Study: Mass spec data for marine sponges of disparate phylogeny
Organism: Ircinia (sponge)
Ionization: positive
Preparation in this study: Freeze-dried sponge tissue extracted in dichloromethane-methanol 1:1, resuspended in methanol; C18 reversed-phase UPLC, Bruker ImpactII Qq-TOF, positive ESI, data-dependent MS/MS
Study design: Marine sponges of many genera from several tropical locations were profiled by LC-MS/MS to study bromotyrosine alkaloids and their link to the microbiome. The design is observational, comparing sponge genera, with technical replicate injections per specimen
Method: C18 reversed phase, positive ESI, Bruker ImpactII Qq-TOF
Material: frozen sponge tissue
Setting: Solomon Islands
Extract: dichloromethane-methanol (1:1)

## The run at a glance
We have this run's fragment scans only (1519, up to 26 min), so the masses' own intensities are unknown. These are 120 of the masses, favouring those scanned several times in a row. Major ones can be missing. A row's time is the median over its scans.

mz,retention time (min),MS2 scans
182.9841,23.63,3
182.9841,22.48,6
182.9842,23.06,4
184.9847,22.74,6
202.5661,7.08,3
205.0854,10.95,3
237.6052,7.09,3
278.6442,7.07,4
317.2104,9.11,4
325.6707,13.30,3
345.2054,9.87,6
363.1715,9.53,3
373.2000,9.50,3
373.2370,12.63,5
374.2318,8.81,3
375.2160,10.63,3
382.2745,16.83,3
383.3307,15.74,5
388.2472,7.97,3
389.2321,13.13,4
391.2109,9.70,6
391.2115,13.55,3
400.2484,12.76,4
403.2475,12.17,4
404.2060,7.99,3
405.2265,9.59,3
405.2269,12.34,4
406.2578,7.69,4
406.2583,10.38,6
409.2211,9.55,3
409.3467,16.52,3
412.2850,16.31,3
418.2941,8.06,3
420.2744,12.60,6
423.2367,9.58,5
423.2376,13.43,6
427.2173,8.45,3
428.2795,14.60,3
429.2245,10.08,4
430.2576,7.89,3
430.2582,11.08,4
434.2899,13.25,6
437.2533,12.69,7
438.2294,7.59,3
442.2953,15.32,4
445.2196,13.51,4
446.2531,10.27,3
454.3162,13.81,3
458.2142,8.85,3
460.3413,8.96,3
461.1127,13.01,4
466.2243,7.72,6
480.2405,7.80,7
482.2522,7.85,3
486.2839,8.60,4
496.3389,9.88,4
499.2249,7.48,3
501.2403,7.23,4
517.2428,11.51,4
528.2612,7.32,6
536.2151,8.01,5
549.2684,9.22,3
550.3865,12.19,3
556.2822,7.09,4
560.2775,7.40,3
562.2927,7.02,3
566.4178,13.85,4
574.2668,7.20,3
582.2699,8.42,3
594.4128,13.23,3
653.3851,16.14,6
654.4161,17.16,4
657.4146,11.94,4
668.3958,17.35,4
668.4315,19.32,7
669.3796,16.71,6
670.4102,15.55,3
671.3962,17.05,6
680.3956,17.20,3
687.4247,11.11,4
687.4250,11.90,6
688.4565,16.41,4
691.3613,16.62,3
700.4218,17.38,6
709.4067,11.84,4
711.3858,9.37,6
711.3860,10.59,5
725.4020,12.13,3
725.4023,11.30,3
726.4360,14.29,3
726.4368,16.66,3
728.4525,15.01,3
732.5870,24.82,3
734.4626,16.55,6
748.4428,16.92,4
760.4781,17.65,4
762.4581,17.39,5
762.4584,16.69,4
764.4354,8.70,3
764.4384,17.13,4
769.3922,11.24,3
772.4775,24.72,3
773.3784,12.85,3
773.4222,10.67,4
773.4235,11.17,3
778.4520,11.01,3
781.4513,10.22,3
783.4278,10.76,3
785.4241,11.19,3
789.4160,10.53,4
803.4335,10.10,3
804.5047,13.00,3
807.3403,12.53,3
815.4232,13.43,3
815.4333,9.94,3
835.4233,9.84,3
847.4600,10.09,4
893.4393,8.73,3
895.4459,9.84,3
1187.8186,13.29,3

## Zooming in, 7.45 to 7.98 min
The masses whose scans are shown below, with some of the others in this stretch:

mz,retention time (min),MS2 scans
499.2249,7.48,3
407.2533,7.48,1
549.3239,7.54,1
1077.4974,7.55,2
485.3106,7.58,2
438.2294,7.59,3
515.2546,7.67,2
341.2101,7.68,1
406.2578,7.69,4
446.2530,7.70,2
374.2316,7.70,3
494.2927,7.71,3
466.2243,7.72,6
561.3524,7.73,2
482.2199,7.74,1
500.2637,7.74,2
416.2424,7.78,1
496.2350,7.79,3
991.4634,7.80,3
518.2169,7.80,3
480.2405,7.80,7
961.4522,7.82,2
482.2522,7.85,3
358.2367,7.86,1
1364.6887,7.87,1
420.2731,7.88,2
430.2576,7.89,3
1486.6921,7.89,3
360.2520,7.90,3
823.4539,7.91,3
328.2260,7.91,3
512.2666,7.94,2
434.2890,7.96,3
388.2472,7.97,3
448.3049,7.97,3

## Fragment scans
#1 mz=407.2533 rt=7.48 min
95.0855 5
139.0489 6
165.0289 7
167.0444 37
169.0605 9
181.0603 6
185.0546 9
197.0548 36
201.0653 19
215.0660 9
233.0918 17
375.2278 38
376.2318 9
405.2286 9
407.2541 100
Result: Neutral losses: CH4O to 375.2278. Fragments with one fitting formula: 95.0855 C7H11+. Candidate ion formulas, none certain: C22H35N2O5+, score 0.36.

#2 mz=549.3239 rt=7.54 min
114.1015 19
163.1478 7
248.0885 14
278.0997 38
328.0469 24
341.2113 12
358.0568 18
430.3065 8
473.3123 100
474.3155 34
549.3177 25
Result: Fragments with one fitting formula: 163.1478 C12H19+, 114.1015 C5H12N3+.

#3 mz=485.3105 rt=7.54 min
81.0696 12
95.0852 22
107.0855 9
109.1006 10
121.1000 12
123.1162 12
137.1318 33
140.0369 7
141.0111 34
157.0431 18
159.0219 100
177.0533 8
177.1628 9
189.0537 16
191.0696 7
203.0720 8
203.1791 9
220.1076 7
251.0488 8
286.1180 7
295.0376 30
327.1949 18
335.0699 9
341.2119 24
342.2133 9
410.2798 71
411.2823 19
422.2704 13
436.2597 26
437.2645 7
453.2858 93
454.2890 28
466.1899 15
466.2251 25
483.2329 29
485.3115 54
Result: Neutral losses: CH4O to 453.2858, C2H5NO2 to 410.2798. Fragments with one fitting formula: 107.0855 C8H11+, 95.0852 C7H11+, 81.0696 C6H9+.

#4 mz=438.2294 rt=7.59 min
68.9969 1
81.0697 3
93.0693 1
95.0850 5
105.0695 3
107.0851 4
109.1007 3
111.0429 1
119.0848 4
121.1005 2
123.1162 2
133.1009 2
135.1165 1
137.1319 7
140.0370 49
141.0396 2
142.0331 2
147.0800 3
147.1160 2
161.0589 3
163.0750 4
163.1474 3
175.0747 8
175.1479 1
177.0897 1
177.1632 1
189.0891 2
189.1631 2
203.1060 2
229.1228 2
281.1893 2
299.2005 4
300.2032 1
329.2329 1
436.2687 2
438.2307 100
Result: C23H36NO5S+; most likely C23H35NO5S as [M+H]+. No structure assigned. Estimated probability 0.88.
Fragment ions: m/z 81.0697 C6H9+ | m/z 95.0850 C7H11+ | m/z 105.0695 C8H9+ | m/z 107.0851 C8H11+ | m/z 109.1007 C8H13+ | m/z 119.0848 C9H11+ | m/z 121.1005 C9H13+ | m/z 123.1162 C9H15+ | m/z 133.1009 C10H13+ | m/z 140.0370 C3H10NO3S+ | m/z 142.0331 C6H8NOS+ | m/z 147.0800 C10H11O+ | m/z 161.0589 C10H9O2+ | m/z 163.0750 C10H11O2+ | m/z 163.1474 C12H19+ | m/z 175.0747 C11H11O2+ | m/z 299.2005 C20H27O2+ | m/z 438.2307 C23H36NO5S+ precursor

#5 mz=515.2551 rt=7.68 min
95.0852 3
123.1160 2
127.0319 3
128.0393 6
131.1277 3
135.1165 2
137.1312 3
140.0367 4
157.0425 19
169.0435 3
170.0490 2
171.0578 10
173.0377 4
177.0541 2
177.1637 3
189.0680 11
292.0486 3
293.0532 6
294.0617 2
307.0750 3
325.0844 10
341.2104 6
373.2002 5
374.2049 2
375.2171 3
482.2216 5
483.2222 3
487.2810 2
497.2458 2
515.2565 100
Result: Neutral losses: H2O to 497.2458. Fragments with one fitting formula: 135.1165 C10H15+, 131.1277 C5H15N4+, 95.0852 C7H11+. Candidate ion formulas, none certain: C28H39N2O5S+, score 0.15.

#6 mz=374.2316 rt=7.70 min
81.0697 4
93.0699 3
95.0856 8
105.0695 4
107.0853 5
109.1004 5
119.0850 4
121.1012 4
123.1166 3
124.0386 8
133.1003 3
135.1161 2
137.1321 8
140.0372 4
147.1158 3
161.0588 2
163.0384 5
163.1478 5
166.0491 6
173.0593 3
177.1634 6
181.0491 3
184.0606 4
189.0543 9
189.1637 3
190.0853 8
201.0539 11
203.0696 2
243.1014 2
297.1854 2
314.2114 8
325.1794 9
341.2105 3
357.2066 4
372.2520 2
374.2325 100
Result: C22H32NO4+; most likely C22H31NO4 as [M+H]+. No structure assigned. Estimated probability 0.92.
Fragment ions: m/z 81.0697 C6H9+ | m/z 93.0699 C7H9+ | m/z 95.0856 C7H11+ | m/z 105.0695 C8H9+ | m/z 107.0853 C8H11+ | m/z 109.1004 C8H13+ | m/z 119.0850 C9H11+ | m/z 121.1012 C9H13+ | m/z 123.1166 C9H15+ | m/z 124.0386 C6H6NO2+ | m/z 133.1003 C10H13+ | m/z 135.1161 C10H15+ | m/z 147.1158 C11H15+ | m/z 161.0588 C10H9O2+ | m/z 163.0384 C9H7O3+ | m/z 163.1478 C12H19+ | m/z 166.0491 C8H8NO3+ | m/z 173.0593 C11H9O2+ | m/z 181.0491 C9H9O4+ | m/z 184.0606 C8H10NO4+ | m/z 189.0543 C11H9O3+ | m/z 189.1637 C14H21+ | m/z 190.0853 C11H12NO2+ | m/z 201.0539 C12H9O3+ | m/z 203.0696 C12H11O3+ | m/z 243.1014 C15H15O3+ | m/z 297.1854 C20H25O2+ (loss of C2H7NO2) | m/z 314.2114 C20H28NO2+ (loss of C2H4O2) | m/z 325.1794 C21H25O3+ | m/z 357.2066 C22H29O4+ (loss of NH3) | m/z 374.2325 C22H32NO4+ precursor

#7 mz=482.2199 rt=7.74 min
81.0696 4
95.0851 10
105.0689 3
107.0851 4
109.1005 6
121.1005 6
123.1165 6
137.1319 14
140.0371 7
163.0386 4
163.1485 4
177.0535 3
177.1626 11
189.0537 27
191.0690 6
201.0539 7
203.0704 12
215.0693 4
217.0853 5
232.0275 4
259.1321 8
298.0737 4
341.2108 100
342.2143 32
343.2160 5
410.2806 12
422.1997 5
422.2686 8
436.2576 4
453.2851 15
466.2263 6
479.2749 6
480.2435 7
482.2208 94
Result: Fragments with one fitting formula: 123.1165 C9H15+, 95.0851 C7H11+.

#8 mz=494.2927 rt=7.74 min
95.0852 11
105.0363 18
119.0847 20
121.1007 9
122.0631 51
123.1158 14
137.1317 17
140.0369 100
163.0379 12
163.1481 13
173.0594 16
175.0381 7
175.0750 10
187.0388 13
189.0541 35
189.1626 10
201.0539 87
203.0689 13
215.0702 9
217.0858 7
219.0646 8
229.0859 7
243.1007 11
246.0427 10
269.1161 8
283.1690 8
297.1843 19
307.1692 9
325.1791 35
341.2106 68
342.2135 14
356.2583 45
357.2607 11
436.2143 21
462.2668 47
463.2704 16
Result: Neutral losses: CH4O to 462.2668. Candidate ion formulas, none certain: C27H44NO5S+, score 0.59. Under C27H44NO5S+: assigned ions: 462.2668 C26H40NO4S+, 436.2143 C23H34NO5S+, 356.2583 C23H34NO2+, 341.2106 C22H29O3+, 297.1843 C20H25O2+, 283.1690 C19H23O2+, 269.1161 C17H17O3+, 246.0427 C9H12NO5S+, 243.1007 C15H15O3+, 229.0859 C14H13O3+, 219.0646 C12H11O4+, 217.0858 C13H13O3+, 215.0702 C13H11O3+, 203.0689 C12H11O3+, 201.0539 C12H9O3+, 189.1626 C14H21+, 189.0541 C11H9O3+, 187.0388 C11H7O3+, 175.0750 C11H11O2+, 175.0381 C10H7O3+, 173.0594 C11H9O2+, 163.1481 C12H19+, 163.0379 C9H7O3+, 140.0369 C3H10NO3S+, 123.1158 C9H15+, 122.0631 C4H12NOS+, 121.1007 C9H13+, 119.0847 C9H11+, 105.0363 C4H9OS+, 95.0852 C7H11+.

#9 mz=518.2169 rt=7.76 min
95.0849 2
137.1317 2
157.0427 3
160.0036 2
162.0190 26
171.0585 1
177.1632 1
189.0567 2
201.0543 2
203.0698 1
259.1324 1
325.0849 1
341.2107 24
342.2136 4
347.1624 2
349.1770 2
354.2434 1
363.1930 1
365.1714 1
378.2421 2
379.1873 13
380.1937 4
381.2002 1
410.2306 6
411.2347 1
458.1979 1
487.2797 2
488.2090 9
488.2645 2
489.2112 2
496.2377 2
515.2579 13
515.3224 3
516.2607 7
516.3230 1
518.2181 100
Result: C25H37NNaO7S+; most likely C25H37NO7S as [M+Na]+. No structure assigned. Estimated probability 0.94.
Fragment ions: m/z 95.0849 C7H11+ | m/z 325.0849 C17H18NaO3S+ | m/z 381.2002 C22H30NaO4+ | m/z 488.2090 C24H35NNaO6S+ (loss of CH2O) | m/z 518.2181 C25H37NNaO7S+ precursor

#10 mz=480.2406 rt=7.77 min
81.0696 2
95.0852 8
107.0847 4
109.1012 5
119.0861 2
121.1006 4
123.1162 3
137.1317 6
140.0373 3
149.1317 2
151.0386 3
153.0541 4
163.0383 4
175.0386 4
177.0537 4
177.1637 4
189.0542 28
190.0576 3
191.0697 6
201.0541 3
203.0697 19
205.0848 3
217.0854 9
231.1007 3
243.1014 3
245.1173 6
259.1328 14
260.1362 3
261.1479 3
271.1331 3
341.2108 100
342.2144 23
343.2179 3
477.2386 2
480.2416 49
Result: Fragments with one fitting formula: 109.1012 C8H13+, 95.0852 C7H11+.

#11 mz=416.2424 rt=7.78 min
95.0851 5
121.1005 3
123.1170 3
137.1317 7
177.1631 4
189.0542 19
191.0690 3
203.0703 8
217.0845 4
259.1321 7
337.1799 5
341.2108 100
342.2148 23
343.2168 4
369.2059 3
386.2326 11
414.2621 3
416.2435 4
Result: Tentative composition C24H34NO5+. Estimated probability 0.81.
Fragment ions: m/z 95.0851 C7H11+ | m/z 189.0542 C11H9O3+ | m/z 203.0703 C12H11O3+ | m/z 259.1321 C16H19O3+ | m/z 337.1799 C22H25O3+ | m/z 341.2108 C22H29O3+ (loss of C2H5NO2) | m/z 386.2326 C23H32NO4+ (loss of CH2O) | m/z 416.2435 C24H34NO5+ precursor

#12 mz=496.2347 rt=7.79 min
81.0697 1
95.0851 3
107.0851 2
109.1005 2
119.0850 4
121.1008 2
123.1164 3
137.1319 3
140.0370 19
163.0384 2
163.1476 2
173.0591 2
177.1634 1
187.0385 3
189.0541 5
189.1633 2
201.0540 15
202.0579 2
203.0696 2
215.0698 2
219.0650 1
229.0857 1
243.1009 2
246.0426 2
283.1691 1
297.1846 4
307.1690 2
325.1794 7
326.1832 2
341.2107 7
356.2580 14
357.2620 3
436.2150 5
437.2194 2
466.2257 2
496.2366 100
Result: Elutes with scan 9, and the two masses fit one molecule, C25H37NO7S, as [M+Na]+ there and [M+H]+ here. That would make the ion C25H38NO7S+.
Fragment ions: m/z 81.0697 C6H9+ | m/z 95.0851 C7H11+ | m/z 107.0851 C8H11+ | m/z 109.1005 C8H13+ | m/z 119.0850 C9H11+ | m/z 121.1008 C9H13+ | m/z 123.1164 C9H15+ | m/z 140.0370 C3H10NO3S+ | m/z 163.0384 C9H7O3+ | m/z 163.1476 C12H19+ | m/z 173.0591 C11H9O2+ | m/z 187.0385 C11H7O3+ | m/z 189.0541 C11H9O3+ | m/z 189.1633 C14H21+ | m/z 201.0540 C12H9O3+ | m/z 203.0696 C12H11O3+ | m/z 215.0698 C13H11O3+ | m/z 219.0650 C12H11O4+ | m/z 229.0857 C14H13O3+ | m/z 243.1009 C15H15O3+ | m/z 246.0426 C9H12NO5S+ | m/z 283.1691 C19H23O2+ | m/z 297.1846 C20H25O2+ | m/z 325.1794 C21H25O3+ | m/z 341.2107 C22H29O3+ | m/z 356.2580 C23H34NO2+ | m/z 436.2150 C23H34NO5S+ (loss of C2H4O2) | m/z 466.2257 C24H36NO6S+ (loss of CH2O) | m/z 496.2366 C25H38NO7S+ precursor

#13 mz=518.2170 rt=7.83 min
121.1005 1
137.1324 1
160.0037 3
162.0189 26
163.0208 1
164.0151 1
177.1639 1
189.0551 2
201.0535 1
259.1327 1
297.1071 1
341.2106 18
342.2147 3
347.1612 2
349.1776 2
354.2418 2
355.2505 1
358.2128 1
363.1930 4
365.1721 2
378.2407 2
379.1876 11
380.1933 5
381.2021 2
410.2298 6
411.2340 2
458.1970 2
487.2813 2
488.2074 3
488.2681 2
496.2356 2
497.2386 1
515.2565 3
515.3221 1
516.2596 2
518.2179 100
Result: C25H37NNaO7S+; most likely C25H37NO7S as [M+Na]+. No structure assigned. Estimated probability 0.96.
Fragment ions: m/z 297.1071 C16H18NaO4+ | m/z 381.2021 C22H30NaO4+ | m/z 458.1970 C23H33NNaO5S+ (loss of C2H4O2) | m/z 488.2074 C24H35NNaO6S+ (loss of CH2O) | m/z 518.2179 C25H37NNaO7S+ precursor

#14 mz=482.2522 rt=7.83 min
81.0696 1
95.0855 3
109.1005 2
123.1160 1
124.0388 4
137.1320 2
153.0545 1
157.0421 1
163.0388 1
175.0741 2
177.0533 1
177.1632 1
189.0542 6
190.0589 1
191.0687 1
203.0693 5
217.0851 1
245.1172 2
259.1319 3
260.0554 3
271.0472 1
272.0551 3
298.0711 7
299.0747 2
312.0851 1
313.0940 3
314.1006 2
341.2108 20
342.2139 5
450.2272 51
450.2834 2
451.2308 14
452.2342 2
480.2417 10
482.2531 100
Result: Neutral losses: CH4O to 450.2272. Fragments with one fitting formula: 95.0855 C7H11+.

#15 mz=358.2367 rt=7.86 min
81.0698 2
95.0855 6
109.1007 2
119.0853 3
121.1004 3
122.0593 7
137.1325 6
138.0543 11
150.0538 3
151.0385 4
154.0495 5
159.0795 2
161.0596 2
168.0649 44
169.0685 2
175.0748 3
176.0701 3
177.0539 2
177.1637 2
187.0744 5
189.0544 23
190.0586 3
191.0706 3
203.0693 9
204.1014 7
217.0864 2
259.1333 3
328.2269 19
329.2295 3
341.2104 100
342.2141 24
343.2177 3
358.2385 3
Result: C22H32NO3+; most likely C22H31NO3 as [M+H]+. No structure assigned. Estimated probability 0.87.
Fragment ions: m/z 95.0855 C7H11+ | m/z 122.0593 C7H8NO+ | m/z 138.0543 C7H8NO2+ | m/z 154.0495 C7H8NO3+ | m/z 168.0649 C8H10NO3+ | m/z 187.0744 C12H11O2+ | m/z 189.0544 C11H9O3+ | m/z 203.0693 C12H11O3+ | m/z 204.1014 C12H14NO2+ | m/z 328.2269 C21H30NO2+ (loss of CH2O) | m/z 341.2104 C22H29O3+ (loss of NH3) | m/z 358.2385 C22H32NO3+ precursor

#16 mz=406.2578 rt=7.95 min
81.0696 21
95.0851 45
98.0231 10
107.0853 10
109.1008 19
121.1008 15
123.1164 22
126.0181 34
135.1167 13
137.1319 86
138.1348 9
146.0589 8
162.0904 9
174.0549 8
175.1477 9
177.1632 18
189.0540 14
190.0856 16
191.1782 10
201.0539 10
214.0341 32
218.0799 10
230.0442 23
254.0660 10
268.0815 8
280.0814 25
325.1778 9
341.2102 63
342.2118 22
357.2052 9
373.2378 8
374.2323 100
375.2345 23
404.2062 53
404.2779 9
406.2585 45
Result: Tentative composition C23H36NO5+. Estimated probability 0.57.
Fragment ions: m/z 81.0696 C6H9+ | m/z 95.0851 C7H11+ | m/z 98.0231 C4H4NO2+ | m/z 107.0853 C8H11+ | m/z 109.1008 C8H13+ | m/z 121.1008 C9H13+ | m/z 123.1164 C9H15+ | m/z 126.0181 C5H4NO3+ | m/z 135.1167 C10H15+ | m/z 146.0589 C9H8NO+ | m/z 162.0904 C10H12NO+ | m/z 174.0549 C10H8NO2+ | m/z 175.1477 C13H19+ | m/z 189.0540 C11H9O3+ | m/z 190.0856 C11H12NO2+ | m/z 191.1782 C14H23+ | m/z 201.0539 C12H9O3+ | m/z 218.0799 C12H12NO3+ | m/z 325.1778 C21H25O3+ | m/z 341.2102 C22H29O3+ | m/z 357.2052 C22H29O4+ | m/z 374.2323 C22H32NO4+ (loss of CH4O) | m/z 406.2585 C23H36NO5+ precursor

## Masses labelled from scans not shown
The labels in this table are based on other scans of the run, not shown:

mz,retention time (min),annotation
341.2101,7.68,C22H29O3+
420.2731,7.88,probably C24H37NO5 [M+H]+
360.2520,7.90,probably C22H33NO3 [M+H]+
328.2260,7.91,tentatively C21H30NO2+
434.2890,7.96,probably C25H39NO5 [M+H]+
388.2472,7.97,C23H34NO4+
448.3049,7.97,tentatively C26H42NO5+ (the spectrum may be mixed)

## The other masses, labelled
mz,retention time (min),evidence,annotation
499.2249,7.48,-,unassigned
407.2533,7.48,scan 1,unassigned
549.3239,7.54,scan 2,unassigned
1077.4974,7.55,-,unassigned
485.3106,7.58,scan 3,unassigned
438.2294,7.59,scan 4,probably C23H35NO5S [M+H]+
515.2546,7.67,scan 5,unassigned
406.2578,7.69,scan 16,tentatively C23H36NO5+
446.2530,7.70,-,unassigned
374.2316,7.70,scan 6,probably C22H31NO4 [M+H]+
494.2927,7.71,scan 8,unassigned
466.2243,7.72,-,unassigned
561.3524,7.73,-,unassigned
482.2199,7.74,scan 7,unassigned
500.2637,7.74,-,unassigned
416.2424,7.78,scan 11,tentatively C24H34NO5+
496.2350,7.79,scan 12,probably C25H37NO7S [M+H]+
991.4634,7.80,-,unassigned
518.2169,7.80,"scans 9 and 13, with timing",probably [M+Na]+ of the molecule that gives 496.2350 (C25H37NO7S)
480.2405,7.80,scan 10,unassigned
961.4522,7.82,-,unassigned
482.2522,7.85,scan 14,unassigned
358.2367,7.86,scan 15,probably C22H31NO3 [M+H]+
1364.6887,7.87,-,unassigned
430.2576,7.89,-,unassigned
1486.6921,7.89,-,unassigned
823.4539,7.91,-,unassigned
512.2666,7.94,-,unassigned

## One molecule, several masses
- At 7.79 min, 2 masses probably come from one molecule, C25H37NO7S: 496.2350 [M+H]+ and 518.2169 [M+Na]+.